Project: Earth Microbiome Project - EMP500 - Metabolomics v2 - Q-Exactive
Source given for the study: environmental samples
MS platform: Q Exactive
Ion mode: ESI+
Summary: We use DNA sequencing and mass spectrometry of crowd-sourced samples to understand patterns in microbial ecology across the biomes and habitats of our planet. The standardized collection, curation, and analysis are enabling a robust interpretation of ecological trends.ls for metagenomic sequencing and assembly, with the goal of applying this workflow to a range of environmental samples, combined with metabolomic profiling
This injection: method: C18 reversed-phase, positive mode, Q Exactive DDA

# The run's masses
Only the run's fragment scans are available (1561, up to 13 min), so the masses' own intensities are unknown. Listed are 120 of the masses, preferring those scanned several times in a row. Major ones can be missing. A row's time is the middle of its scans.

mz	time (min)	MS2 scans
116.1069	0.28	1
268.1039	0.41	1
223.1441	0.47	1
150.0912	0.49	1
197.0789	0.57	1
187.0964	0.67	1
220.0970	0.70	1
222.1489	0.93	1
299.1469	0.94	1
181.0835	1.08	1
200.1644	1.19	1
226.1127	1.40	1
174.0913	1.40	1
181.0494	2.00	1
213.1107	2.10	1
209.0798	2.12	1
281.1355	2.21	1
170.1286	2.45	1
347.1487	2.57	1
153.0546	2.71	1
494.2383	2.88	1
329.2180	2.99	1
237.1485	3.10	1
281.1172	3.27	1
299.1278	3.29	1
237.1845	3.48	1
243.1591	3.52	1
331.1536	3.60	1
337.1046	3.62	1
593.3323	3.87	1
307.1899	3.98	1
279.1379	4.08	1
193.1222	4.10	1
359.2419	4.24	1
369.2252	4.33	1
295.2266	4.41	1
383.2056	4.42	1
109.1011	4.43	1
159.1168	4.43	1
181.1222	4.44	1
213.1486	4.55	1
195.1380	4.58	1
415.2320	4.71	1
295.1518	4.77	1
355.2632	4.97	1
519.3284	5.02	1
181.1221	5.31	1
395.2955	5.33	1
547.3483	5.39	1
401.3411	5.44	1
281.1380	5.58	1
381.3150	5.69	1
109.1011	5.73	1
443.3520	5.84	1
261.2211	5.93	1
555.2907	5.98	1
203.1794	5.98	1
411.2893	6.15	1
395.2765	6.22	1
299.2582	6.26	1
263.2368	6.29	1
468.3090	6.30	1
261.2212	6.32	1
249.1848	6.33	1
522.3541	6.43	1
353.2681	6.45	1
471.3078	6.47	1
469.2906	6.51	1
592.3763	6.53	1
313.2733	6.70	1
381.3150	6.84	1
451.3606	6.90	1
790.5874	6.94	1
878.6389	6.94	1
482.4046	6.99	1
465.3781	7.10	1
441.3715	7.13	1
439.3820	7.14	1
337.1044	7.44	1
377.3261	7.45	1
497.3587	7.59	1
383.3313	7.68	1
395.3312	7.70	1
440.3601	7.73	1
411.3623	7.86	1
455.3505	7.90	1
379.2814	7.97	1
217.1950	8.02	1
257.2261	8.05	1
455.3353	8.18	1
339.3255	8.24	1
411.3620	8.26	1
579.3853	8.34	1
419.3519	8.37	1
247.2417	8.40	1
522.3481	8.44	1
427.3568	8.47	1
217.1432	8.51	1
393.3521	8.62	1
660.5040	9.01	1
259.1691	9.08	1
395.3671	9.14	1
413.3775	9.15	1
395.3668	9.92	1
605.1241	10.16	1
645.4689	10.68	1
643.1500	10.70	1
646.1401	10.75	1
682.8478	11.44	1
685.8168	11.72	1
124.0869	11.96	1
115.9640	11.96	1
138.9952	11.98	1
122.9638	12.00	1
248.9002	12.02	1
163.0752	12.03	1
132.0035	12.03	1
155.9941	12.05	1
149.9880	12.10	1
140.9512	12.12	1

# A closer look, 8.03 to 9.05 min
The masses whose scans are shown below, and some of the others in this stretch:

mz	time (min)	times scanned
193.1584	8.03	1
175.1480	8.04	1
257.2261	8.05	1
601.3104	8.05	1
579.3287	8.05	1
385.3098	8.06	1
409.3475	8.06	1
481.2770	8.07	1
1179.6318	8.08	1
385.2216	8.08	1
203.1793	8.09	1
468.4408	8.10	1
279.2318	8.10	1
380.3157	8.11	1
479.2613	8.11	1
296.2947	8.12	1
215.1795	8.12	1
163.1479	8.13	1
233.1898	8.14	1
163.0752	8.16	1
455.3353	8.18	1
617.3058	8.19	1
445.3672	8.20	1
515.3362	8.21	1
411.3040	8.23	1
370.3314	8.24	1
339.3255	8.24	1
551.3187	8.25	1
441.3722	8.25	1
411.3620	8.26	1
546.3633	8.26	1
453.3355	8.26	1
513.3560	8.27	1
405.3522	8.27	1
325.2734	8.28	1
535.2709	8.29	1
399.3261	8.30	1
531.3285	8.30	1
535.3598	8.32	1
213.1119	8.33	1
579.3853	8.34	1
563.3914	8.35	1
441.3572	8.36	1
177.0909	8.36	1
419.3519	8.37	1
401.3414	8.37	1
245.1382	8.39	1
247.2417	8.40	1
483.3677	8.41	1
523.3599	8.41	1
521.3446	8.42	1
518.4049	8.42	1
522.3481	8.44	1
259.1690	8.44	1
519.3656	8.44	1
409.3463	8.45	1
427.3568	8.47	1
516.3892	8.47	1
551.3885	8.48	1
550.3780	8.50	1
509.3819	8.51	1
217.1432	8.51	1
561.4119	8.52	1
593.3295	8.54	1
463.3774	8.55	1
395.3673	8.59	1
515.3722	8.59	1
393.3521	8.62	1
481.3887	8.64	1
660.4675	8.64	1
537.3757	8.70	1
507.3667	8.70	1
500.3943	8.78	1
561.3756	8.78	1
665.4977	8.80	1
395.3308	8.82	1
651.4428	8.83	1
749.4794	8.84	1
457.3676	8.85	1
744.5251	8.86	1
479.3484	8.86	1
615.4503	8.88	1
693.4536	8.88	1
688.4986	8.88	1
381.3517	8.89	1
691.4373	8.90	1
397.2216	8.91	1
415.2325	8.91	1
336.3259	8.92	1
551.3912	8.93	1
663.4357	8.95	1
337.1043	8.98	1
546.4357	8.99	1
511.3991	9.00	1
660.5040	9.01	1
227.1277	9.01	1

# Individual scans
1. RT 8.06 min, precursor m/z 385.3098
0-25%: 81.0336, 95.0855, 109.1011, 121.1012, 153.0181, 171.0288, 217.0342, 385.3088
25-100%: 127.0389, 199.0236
Composition C26H41O2+; not identified further. A better scan would help confirm this. Much of the strong signal is not assigned to this ion.

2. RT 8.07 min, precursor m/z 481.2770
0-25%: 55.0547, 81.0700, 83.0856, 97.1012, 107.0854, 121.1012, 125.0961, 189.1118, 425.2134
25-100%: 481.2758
Ion C24H42NaO8+, likely [M+Na]+ of C24H42O8; structure open. (p = 0.90). Likely class: Carboxylic acids and derivatives. Another ion of the same compound would help confirm this.
Peak formulas, by exact mass:
  55.0547 C4H7+
  81.0700 C6H9+
  83.0856 C6H11+
  97.1012 C7H13+
  107.0854 C8H11+
  125.0961 C8H13O+
  189.1118 C9H17O4+
  425.2134 C20H34NaO8+ (loss of C4H8)
  481.2758 precursor

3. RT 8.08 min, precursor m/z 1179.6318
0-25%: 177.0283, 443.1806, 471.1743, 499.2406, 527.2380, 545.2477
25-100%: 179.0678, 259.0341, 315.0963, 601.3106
Ion C56H102NaO20P2+, likely [2M+Na]+ of C28H51O10P; structure open. Another ion of the same compound would help confirm this. (p = 0.80).
Peak formulas, by exact mass:
  177.0283 C4H11NaO4P+
  179.0678 C8H12NaO3+
  259.0341 C8H13NaO6P+
  315.0963 C12H21NaO6P+

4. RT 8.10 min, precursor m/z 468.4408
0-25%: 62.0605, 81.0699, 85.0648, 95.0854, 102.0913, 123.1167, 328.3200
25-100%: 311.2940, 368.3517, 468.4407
[M+H]+ of C29H57NO3; probably CCCCCCCCCCCCCCCCCC(=O)OCCN1C(C)(C)CC(O)CC1(C)C or a near isomer. (p = 0.71). Likely class: Fatty Acyls.
Peak formulas, by exact mass:
  62.0605 C2H8NO+
  81.0699 C6H9+
  85.0648 C5H9O+
  95.0854 C7H11+
  102.0913 C5H12NO+
  123.1167 C9H15+
  311.2940 C20H39O2+
  328.3200 C20H42NO2+
  368.3517 C23H46NO2+
  468.4407 precursor

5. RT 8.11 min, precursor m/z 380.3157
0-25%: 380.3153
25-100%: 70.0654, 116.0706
Tentatively the lipid FA 18:2 amide of valine (C23H41NO3, [M+H]+). (p = 0.59).
Peak formulas, by exact mass:
  70.0654 C4H8N+
  116.0706 C5H10NO2+
  380.3153 precursor

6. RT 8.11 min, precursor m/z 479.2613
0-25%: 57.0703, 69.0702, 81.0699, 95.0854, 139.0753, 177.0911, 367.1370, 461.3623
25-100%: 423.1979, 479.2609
Ion formula probably C24H40NaO8+. (p = 0.80).
Peak formulas, by exact mass:
  57.0703 C4H9+
  69.0702 C5H9+
  81.0699 C6H9+
  95.0854 C7H11+
  139.0753 C8H11O2+
  177.0911 C11H13O2+
  367.1370 C16H24NaO8+
  423.1979 C20H32NaO8+ (loss of C4H8)
  479.2609 precursor

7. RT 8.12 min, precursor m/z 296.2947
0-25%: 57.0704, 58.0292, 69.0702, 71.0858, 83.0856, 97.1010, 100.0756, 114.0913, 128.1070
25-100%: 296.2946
Tentatively the lipid FA 18:1 amide of methylamine (C19H37NO, [M+H]+). (p = 0.56).
Peak formulas, by exact mass:
  57.0704 C4H9+
  58.0292 C2H4NO+
  69.0702 C5H9+
  71.0858 C5H11+
  83.0856 C6H11+
  97.1010 C7H13+
  100.0756 C5H10NO+
  114.0913 C6H12NO+
  128.1070 C7H14NO+
  296.2946 precursor

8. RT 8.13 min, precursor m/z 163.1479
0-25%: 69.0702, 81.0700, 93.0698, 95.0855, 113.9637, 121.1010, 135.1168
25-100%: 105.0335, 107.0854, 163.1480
Ion formula probably C12H19+. Much of the strong signal is not assigned to this ion.

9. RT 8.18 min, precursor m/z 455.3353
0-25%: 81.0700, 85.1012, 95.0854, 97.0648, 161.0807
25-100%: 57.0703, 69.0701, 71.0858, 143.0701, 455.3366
Ion formula probably C24H48NaO6+. Another ion of the same compound would help confirm this. (p = 0.74).
Peak formulas, by exact mass:
  57.0703 C4H9+
  69.0701 C5H9+
  71.0858 C5H11+
  81.0700 C6H9+
  85.1012 C6H13+
  95.0854 C7H11+
  97.0648 C6H9O+
  143.0701 C7H11O3+
  161.0807 C7H13O4+
  455.3366 precursor

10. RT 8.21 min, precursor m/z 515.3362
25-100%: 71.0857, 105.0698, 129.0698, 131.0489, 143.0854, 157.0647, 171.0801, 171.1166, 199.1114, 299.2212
Composition C31H47O6+; not identified further. A better scan would help confirm this. (p = 0.97).
Peak formulas, by exact mass:
  71.0857 C5H11+
  105.0698 C8H9+
  129.0698 C10H9+
  131.0489 C9H7O+
  143.0854 C11H11+
  157.0647 C11H9O+
  171.0801 C12H11O+
  171.1166 C13H15+
  199.1114 C14H15O+
  299.2212 C17H31O4+

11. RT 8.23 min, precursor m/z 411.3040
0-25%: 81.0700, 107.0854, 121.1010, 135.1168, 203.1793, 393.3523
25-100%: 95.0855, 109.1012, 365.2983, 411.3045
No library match. Ranked ion formulas (unconfirmed): C23H43N2O2S+ 0.10. Mass differences fit CH2O2 to 365.2983. Small ions: 135.1168 C10H15+, 109.1012 C8H13+, 107.0854 C8H11+, 95.0855 C7H11+, 81.0700 C6H9+.

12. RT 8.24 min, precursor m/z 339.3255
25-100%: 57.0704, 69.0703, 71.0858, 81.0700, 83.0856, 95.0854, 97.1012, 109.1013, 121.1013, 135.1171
Ion C22H43O2+, likely [M+H-H2O]+ of C22H44O3; structure open. (p = 0.83). Likely class: Fatty Acyls.
Peak formulas, by exact mass:
  57.0704 C4H9+
  69.0703 C5H9+
  71.0858 C5H11+
  81.0700 C6H9+
  83.0856 C6H11+
  95.0854 C7H11+
  97.1012 C7H13+
  109.1013 C8H13+
  135.1171 C10H15+

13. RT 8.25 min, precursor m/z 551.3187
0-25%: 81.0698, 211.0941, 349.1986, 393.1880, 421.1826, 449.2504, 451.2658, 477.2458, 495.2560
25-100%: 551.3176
Ion C28H48NaO9+, likely [M+Na]+ of C28H48O9; structure open. Another ion of the same compound would help confirm this. (p = 0.82).
Peak formulas, by exact mass:
  81.0698 C6H9+
  211.0941 C9H16NaO4+
  349.1986 C18H30NaO5+
  393.1880 C19H30NaO7+
  421.1826 C20H30NaO8+
  449.2504 C23H38NaO7+
  451.2658 C23H40NaO7+
  477.2458 C24H38NaO8+ (loss of C4H10O)
  495.2560 C24H40NaO9+ (loss of C4H8)
  551.3176 precursor

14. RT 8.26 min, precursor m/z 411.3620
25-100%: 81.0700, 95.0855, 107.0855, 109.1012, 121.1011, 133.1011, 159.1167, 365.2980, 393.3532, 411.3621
Composition C29H47O+; not identified further. (p = 1.00). Likely class: Prenol lipids.
Peak formulas, by exact mass:
  81.0700 C6H9+
  95.0855 C7H11+
  107.0855 C8H11+
  109.1012 C8H13+
  133.1011 C10H13+
  159.1167 C12H15+
  411.3621 precursor

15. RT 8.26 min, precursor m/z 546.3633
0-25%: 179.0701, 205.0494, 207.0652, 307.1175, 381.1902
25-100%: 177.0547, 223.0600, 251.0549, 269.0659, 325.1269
Comes out with scan 13, and together they fit one molecule, C28H48O9, as [M+Na]+ there and [M+NH4]+ here. The ion is then C28H52NO9+.
Peak formulas, by exact mass:
  177.0547 C10H9O3+
  179.0701 C10H11O3+
  205.0494 C11H9O4+
  207.0652 C11H11O4+
  223.0600 C11H11O5+
  251.0549 C12H11O6+
  269.0659 C12H13O7+

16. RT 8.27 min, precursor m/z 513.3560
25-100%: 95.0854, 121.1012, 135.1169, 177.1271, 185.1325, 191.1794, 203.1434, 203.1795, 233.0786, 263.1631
Ion C30H50NaO5+, likely [M+Na]+ of C30H50O5; structure open. A better scan would help confirm this. (p = 0.80).
Peak formulas, by exact mass:
  95.0854 C7H11+
  135.1169 C10H15+
  177.1271 C12H17O+
  185.1325 C14H17+
  191.1794 C14H23+
  203.1434 C14H19O+
  203.1795 C15H23+
  233.0786 C11H14NaO4+
  263.1631 C16H23O3+

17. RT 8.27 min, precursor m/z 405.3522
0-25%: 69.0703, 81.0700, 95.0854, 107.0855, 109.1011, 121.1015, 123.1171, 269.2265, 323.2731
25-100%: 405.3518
Composition C30H45+; not identified further. A better scan would help confirm this. (p = 0.95).
Peak formulas, by exact mass:
  69.0703 C5H9+
  81.0700 C6H9+
  95.0854 C7H11+
  107.0855 C8H11+
  109.1011 C8H13+
  123.1171 C9H15+
  269.2265 C20H29+
  323.2731 C24H35+ (loss of C6H10)
  405.3518 precursor

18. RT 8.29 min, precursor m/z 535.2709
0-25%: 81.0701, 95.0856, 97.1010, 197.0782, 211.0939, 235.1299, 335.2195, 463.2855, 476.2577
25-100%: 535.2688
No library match. Formula: undetermined. Small ions: 97.1010 C7H13+, 95.0856 C7H11+, 81.0701 C6H9+.

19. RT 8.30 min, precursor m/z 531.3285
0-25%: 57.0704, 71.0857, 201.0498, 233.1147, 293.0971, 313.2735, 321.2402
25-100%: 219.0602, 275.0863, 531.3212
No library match. Formula: undetermined. Small ions: 71.0857 C5H11+, 57.0704 C4H9+.

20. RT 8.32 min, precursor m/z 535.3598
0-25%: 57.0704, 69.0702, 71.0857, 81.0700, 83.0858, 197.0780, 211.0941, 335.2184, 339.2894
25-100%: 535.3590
Ion formula probably C29H52NaO7+. A better scan would help confirm this. (p = 0.68).
Peak formulas, by exact mass:
  57.0704 C4H9+
  69.0702 C5H9+
  71.0857 C5H11+
  81.0700 C6H9+
  83.0858 C6H11+
  197.0780 C8H14NaO4+
  211.0941 C9H16NaO4+
  335.2184 C18H32NaO4+
  339.2894 C21H39O3+
  535.3590 precursor

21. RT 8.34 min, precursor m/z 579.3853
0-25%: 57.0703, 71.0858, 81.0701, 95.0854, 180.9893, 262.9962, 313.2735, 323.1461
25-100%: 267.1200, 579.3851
Ion formula probably C31H56NaO8+.
Peak formulas, by exact mass:
  57.0703 C4H9+
  71.0858 C5H11+
  81.0701 C6H9+
  95.0854 C7H11+
  267.1200 C12H20NaO5+
  313.2735 C19H37O3+
  323.1461 C15H24NaO6+
  579.3851 precursor

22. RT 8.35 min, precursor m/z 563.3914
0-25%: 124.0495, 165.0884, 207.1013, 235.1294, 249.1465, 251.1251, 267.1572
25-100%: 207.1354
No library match. Ranked ion formulas (unconfirmed): C31H56NaO7+ 0.22.

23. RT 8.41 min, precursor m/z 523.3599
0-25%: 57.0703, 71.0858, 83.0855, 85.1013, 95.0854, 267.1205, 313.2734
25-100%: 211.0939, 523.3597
Ion formula probably C28H52NaO7+.
Peak formulas, by exact mass:
  57.0703 C4H9+
  71.0858 C5H11+
  83.0855 C6H11+
  85.1013 C6H13+
  95.0854 C7H11+
  211.0939 C9H16NaO4+
  267.1205 C12H20NaO5+
  313.2734 C19H37O3+
  523.3597 precursor

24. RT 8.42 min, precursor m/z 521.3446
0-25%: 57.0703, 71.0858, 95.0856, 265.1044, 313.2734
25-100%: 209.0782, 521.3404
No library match. Ranked ion formulas (unconfirmed): C28H50NaO7+ 0.58. If right, neutral C28H50O7, [M+Na]+. Assuming C28H50NaO7+: peaks explained: 313.2734 C19H37O3+, 265.1044 C12H18NaO5+, 209.0782 C9H14NaO4+, 95.0856 C7H11+, 71.0858 C5H11+, 57.0703 C4H9+.

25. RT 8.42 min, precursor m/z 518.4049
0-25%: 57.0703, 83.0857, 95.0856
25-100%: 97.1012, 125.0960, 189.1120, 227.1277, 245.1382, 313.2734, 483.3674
Ion formula probably C28H56NO7+.
Peak formulas, by exact mass:
  57.0703 C4H9+
  83.0857 C6H11+
  95.0856 C7H11+
  97.1012 C7H13+
  125.0960 C8H13O+
  189.1120 C9H17O4+
  227.1277 C12H19O4+
  245.1382 C12H21O5+
  313.2734 C19H37O3+
  483.3674 C28H51O6+ (loss of H2O + NH3)

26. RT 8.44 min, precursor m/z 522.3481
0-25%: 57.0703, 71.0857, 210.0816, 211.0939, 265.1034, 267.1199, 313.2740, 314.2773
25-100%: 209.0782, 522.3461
Ion formula probably C28H50NaO7+.

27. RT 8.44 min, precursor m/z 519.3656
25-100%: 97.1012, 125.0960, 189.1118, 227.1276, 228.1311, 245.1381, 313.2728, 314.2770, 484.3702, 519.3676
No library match. Formula: undetermined. Small ions: 125.0960 C8H13O+, 97.1012 C7H13+.

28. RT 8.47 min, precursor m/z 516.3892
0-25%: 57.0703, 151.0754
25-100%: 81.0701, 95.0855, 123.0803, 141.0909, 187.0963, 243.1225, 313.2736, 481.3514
Ion formula probably C28H54NO7+.
Peak formulas, by exact mass:
  57.0703 C4H9+
  81.0701 C6H9+
  95.0855 C7H11+
  123.0803 C8H11O+
  141.0909 C8H13O2+
  151.0754 C9H11O2+
  187.0963 C9H15O4+
  243.1225 C12H19O5+
  313.2736 C19H37O3+
  481.3514 C28H49O6+ (loss of H2O + NH3)

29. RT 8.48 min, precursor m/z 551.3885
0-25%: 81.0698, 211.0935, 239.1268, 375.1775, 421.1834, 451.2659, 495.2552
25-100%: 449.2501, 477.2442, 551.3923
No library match. Formula: undetermined. Small ions: 81.0698 C6H9+.

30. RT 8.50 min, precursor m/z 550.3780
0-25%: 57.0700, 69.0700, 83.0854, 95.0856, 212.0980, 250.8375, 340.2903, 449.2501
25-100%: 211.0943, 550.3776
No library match. Formula: undetermined. Small ions: 95.0856 C7H11+, 83.0854 C6H11+, 69.0700 C5H9+, 57.0700 C4H9+.

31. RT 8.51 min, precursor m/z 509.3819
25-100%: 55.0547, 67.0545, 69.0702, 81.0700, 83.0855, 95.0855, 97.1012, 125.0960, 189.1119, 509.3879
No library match. Ranked ion formulas (unconfirmed): C30H53O6+ 0.46. Small ions: 125.0960 C8H13O+, 97.1012 C7H13+, 95.0855 C7H11+, 83.0855 C6H11+, 81.0700 C6H9+, 69.0702 C5H9+, 67.0545 C5H7+, 55.0547 C4H7+.

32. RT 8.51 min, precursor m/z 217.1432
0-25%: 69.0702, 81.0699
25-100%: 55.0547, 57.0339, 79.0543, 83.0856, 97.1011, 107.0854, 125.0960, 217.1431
Tentatively the lipid MG 8:0;O (C11H22O5, [M+H-H2O]+). (p = 0.93).
Peak formulas, by exact mass:
  55.0547 C4H7+
  57.0339 C3H5O+
  69.0702 C5H9+
  79.0543 C6H7+
  81.0699 C6H9+
  83.0856 C6H11+
  97.1011 C7H13+
  107.0854 C8H11+
  125.0960 C8H13O+ (loss of C3H8O3)
  217.1431 precursor

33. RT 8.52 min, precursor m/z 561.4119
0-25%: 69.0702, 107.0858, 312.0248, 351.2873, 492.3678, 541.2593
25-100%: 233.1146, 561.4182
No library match. Formula: undetermined. Small ions: 107.0858 C8H11+, 69.0702 C5H9+.

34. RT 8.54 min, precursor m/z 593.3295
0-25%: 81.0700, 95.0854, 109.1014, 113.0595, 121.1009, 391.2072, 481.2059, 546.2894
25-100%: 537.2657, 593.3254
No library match. Formula: undetermined. Mass differences fit C4H8 to 537.2657. Small ions: 113.0595 C6H9O2+, 109.1014 C8H13+, 95.0854 C7H11+, 81.0700 C6H9+.

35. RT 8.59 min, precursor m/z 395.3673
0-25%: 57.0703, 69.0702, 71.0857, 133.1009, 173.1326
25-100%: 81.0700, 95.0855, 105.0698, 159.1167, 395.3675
Ion C29H47+, likely [M+H-2H2O]+ of C29H50O2; structure open. (p = 0.86). Likely class: Steroids and steroid derivatives.
Peak formulas, by exact mass:
  57.0703 C4H9+
  69.0702 C5H9+
  71.0857 C5H11+
  81.0700 C6H9+
  95.0855 C7H11+
  105.0698 C8H9+
  133.1009 C10H13+
  159.1167 C12H15+
  173.1326 C13H17+
  395.3675 precursor

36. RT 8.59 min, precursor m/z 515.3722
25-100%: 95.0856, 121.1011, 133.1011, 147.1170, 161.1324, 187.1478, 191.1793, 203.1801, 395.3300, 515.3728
Ion C32H51O5+, likely [M+H]+ of C32H50O5; structure open. (p = 0.86).
Candidates for C32H50O5 [M+H]+, with the chance of each:
  COC(=O)C12CCC(C(C)=O)C1C1CCC3C4(C)CCC(OC(C)=O)C(C)(C)C4CCC3(C)C1(C)CC2 0.12
  something else 0.88
Peak formulas, by exact mass:
  95.0856 C7H11+
  133.1011 C10H13+
  147.1170 C11H15+
  161.1324 C12H17+
  187.1478 C14H19+
  191.1793 C14H23+
  203.1801 C15H23+
  395.3300 C28H43O+
  515.3728 precursor

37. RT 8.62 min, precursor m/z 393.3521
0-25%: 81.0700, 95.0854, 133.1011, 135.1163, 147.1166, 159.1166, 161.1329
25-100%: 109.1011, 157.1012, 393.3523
Ion formula probably C29H45+. (p = 0.69).
Peak formulas, by exact mass:
  81.0700 C6H9+
  95.0854 C7H11+
  109.1011 C8H13+
  133.1011 C10H13+
  135.1163 C10H15+
  147.1166 C11H15+
  157.1012 C12H13+
  159.1166 C12H15+
  161.1329 C12H17+
  393.3523 precursor

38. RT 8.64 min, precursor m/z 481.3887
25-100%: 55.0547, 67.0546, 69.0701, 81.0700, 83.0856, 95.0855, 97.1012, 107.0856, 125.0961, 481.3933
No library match. Formula: undetermined. Small ions: 125.0961 C8H13O+, 107.0856 C8H11+, 97.1012 C7H13+, 95.0855 C7H11+, 83.0856 C6H11+, 81.0700 C6H9+, 69.0701 C5H9+, 67.0546 C5H7+.

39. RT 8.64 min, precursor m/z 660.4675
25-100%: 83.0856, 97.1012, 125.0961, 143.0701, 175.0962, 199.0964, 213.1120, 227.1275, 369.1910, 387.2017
Ion formula probably C35H66NO10+.
Peak formulas, by exact mass:
  83.0856 C6H11+
  97.1012 C7H13+
  125.0961 C8H13O+
  143.0701 C7H11O3+
  175.0962 C8H15O4+
  199.0964 C10H15O4+
  213.1120 C11H17O4+
  227.1275 C12H19O4+
  387.2017 C19H31O8+

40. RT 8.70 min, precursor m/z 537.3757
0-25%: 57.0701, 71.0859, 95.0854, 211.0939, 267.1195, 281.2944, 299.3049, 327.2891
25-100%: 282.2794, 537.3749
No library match. Formula: undetermined. Small ions: 95.0854 C7H11+, 71.0859 C5H11+, 57.0701 C4H9+.

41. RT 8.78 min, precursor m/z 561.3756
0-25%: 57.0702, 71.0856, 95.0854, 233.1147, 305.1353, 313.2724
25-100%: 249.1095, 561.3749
Ion formula probably C31H54NaO7+. (p = 0.69).
Peak formulas, by exact mass:
  57.0702 C4H9+
  71.0856 C5H11+
  95.0854 C7H11+
  233.1147 C12H18NaO3+
  249.1095 C12H18NaO4+
  305.1353 C15H22NaO5+
  561.3749 precursor

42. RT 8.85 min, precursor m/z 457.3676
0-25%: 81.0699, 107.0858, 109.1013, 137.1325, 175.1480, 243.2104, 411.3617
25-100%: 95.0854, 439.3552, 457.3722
Ion C30H49O3+, likely [M+H]+ of C30H48O3; structure open. (p = 0.92).
Peak formulas, by exact mass:
  81.0699 C6H9+
  95.0854 C7H11+
  107.0858 C8H11+
  109.1013 C8H13+
  137.1325 C10H17+
  175.1480 C13H19+
  243.2104 C18H27+
  411.3617 C29H47O+ (loss of CH2O2)
  457.3722 precursor

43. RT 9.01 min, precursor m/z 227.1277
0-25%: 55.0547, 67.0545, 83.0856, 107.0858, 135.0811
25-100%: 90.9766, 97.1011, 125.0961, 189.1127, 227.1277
Composition C12H19O4+; not identified further. (p = 0.99).
Peak formulas, by exact mass:
  55.0547 C4H7+
  67.0545 C5H7+
  83.0856 C6H11+
  97.1011 C7H13+
  107.0858 C8H11+
  125.0961 C8H13O+
  135.0811 C9H11O+ (loss of C3H8O3)
  189.1127 C9H17O4+ (loss of C3H2)
  227.1277 precursor

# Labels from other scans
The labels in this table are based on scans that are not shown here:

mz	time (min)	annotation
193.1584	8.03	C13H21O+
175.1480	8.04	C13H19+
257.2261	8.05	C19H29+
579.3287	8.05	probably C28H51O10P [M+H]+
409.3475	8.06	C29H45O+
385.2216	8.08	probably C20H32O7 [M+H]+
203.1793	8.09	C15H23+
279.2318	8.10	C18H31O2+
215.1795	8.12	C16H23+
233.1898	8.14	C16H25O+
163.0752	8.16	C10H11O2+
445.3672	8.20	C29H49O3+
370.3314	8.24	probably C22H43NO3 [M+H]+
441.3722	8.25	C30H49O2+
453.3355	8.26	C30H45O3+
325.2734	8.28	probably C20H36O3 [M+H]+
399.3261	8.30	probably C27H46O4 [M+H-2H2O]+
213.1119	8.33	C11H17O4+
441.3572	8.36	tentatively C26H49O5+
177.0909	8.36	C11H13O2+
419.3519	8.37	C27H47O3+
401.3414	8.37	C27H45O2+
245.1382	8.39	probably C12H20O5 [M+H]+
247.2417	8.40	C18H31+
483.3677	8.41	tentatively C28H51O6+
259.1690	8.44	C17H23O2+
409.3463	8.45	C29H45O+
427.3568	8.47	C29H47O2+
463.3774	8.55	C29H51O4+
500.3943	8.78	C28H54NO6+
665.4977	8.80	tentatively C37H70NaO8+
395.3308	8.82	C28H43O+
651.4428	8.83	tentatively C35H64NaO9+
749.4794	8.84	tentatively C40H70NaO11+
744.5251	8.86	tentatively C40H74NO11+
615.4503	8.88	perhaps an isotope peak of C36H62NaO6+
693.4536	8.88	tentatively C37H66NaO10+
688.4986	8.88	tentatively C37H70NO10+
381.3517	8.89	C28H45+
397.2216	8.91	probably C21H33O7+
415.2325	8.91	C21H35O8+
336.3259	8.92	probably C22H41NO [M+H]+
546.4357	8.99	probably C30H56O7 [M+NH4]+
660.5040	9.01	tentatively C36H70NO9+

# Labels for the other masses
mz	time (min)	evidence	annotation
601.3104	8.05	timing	probably [M+Na]+ of the molecule that gives 579.3287 (C28H51O10P)
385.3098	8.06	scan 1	probably C26H41O2+ (the spectrum may be mixed)
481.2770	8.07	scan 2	probably C24H42O8 [M+Na]+
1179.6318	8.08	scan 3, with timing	probably [2M+Na]+ of the molecule that gives 579.3287 (C28H51O10P)
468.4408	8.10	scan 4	likely CCCCCCCCCCCCCCCCCC(=O)OCCN1C(C)(C)CC(O)CC1(C)C or an isomer, C29H57NO3 [M+H]+, usually a lab contaminant
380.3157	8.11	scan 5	tentatively FA 18:2 amide of valine, C23H41NO3 [M+H]+
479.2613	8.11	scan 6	tentatively C24H40NaO8+
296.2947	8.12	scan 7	tentatively FA 18:1 amide of methylamine, C19H37NO [M+H]+
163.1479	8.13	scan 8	tentatively C12H19+ (the spectrum may be mixed)
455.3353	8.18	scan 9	tentatively C24H48NaO6+
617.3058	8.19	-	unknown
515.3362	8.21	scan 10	probably C31H47O6+
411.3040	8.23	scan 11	unknown
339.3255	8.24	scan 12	probably C22H44O3 [M+H-H2O]+
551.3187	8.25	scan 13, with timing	probably [M+Na]+ of the molecule that gives 546.3633 (C28H48O9)
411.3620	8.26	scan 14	C29H47O+
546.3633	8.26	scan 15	probably C28H48O9 [M+NH4]+
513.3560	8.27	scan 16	probably C30H50O5 [M+Na]+
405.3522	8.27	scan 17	probably C30H45+
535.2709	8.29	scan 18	unknown
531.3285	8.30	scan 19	unknown
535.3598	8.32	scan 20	tentatively C29H52NaO7+
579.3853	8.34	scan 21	tentatively C31H56NaO8+
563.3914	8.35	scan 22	unknown
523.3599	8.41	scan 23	tentatively C28H52NaO7+
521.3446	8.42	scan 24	unknown
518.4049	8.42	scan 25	tentatively C28H56NO7+
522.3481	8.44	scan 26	perhaps an isotope peak of C28H50NaO7+
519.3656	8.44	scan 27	unknown
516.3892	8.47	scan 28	tentatively C28H54NO7+
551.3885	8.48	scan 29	unknown
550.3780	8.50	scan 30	unknown
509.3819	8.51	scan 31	unknown
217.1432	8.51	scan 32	tentatively MG 8:0;O, C11H22O5 [M+H-H2O]+
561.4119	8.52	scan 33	unknown
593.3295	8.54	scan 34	unknown
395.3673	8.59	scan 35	probably C29H50O2 [M+H-2H2O]+
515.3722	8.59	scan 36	probably C32H50O5 [M+H]+
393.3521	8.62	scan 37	tentatively C29H45+
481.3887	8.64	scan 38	unknown
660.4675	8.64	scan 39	tentatively C35H66NO10+
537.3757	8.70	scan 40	unknown
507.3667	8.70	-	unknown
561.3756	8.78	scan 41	tentatively C31H54NaO7+
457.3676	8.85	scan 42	probably C30H48O3 [M+H]+
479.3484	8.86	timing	probably [M+Na]+ of the molecule that gives 457.3676 (C30H48O3)
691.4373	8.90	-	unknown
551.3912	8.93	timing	probably [M+Na]+ of the molecule that gives 546.4357 (C30H56O7)
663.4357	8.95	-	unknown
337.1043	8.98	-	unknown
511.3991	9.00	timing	probably [M+H-H2O]+ of the molecule that gives 546.4357 (C30H56O7)
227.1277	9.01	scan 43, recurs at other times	C12H19O4+ (perhaps background, or a peak's tail)

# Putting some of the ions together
- At 8.05 min, 3 masses probably come from one molecule, C28H51O10P: 579.3287 [M+H]+, 601.3104 [M+Na]+ and 1179.6318 [2M+Na]+.
- At 8.26 min, 2 masses probably come from one molecule, C28H48O9: 546.3633 [M+NH4]+ and 551.3187 [M+Na]+.
- At 8.85 min, 2 masses probably come from one molecule, C30H48O3: 457.3676 [M+H]+ and 479.3484 [M+Na]+.
- At 8.99 min, 3 masses probably come from one molecule, C30H56O7: 546.4357 [M+NH4]+, 551.3912 [M+Na]+ and 511.3991 [M+H-H2O]+.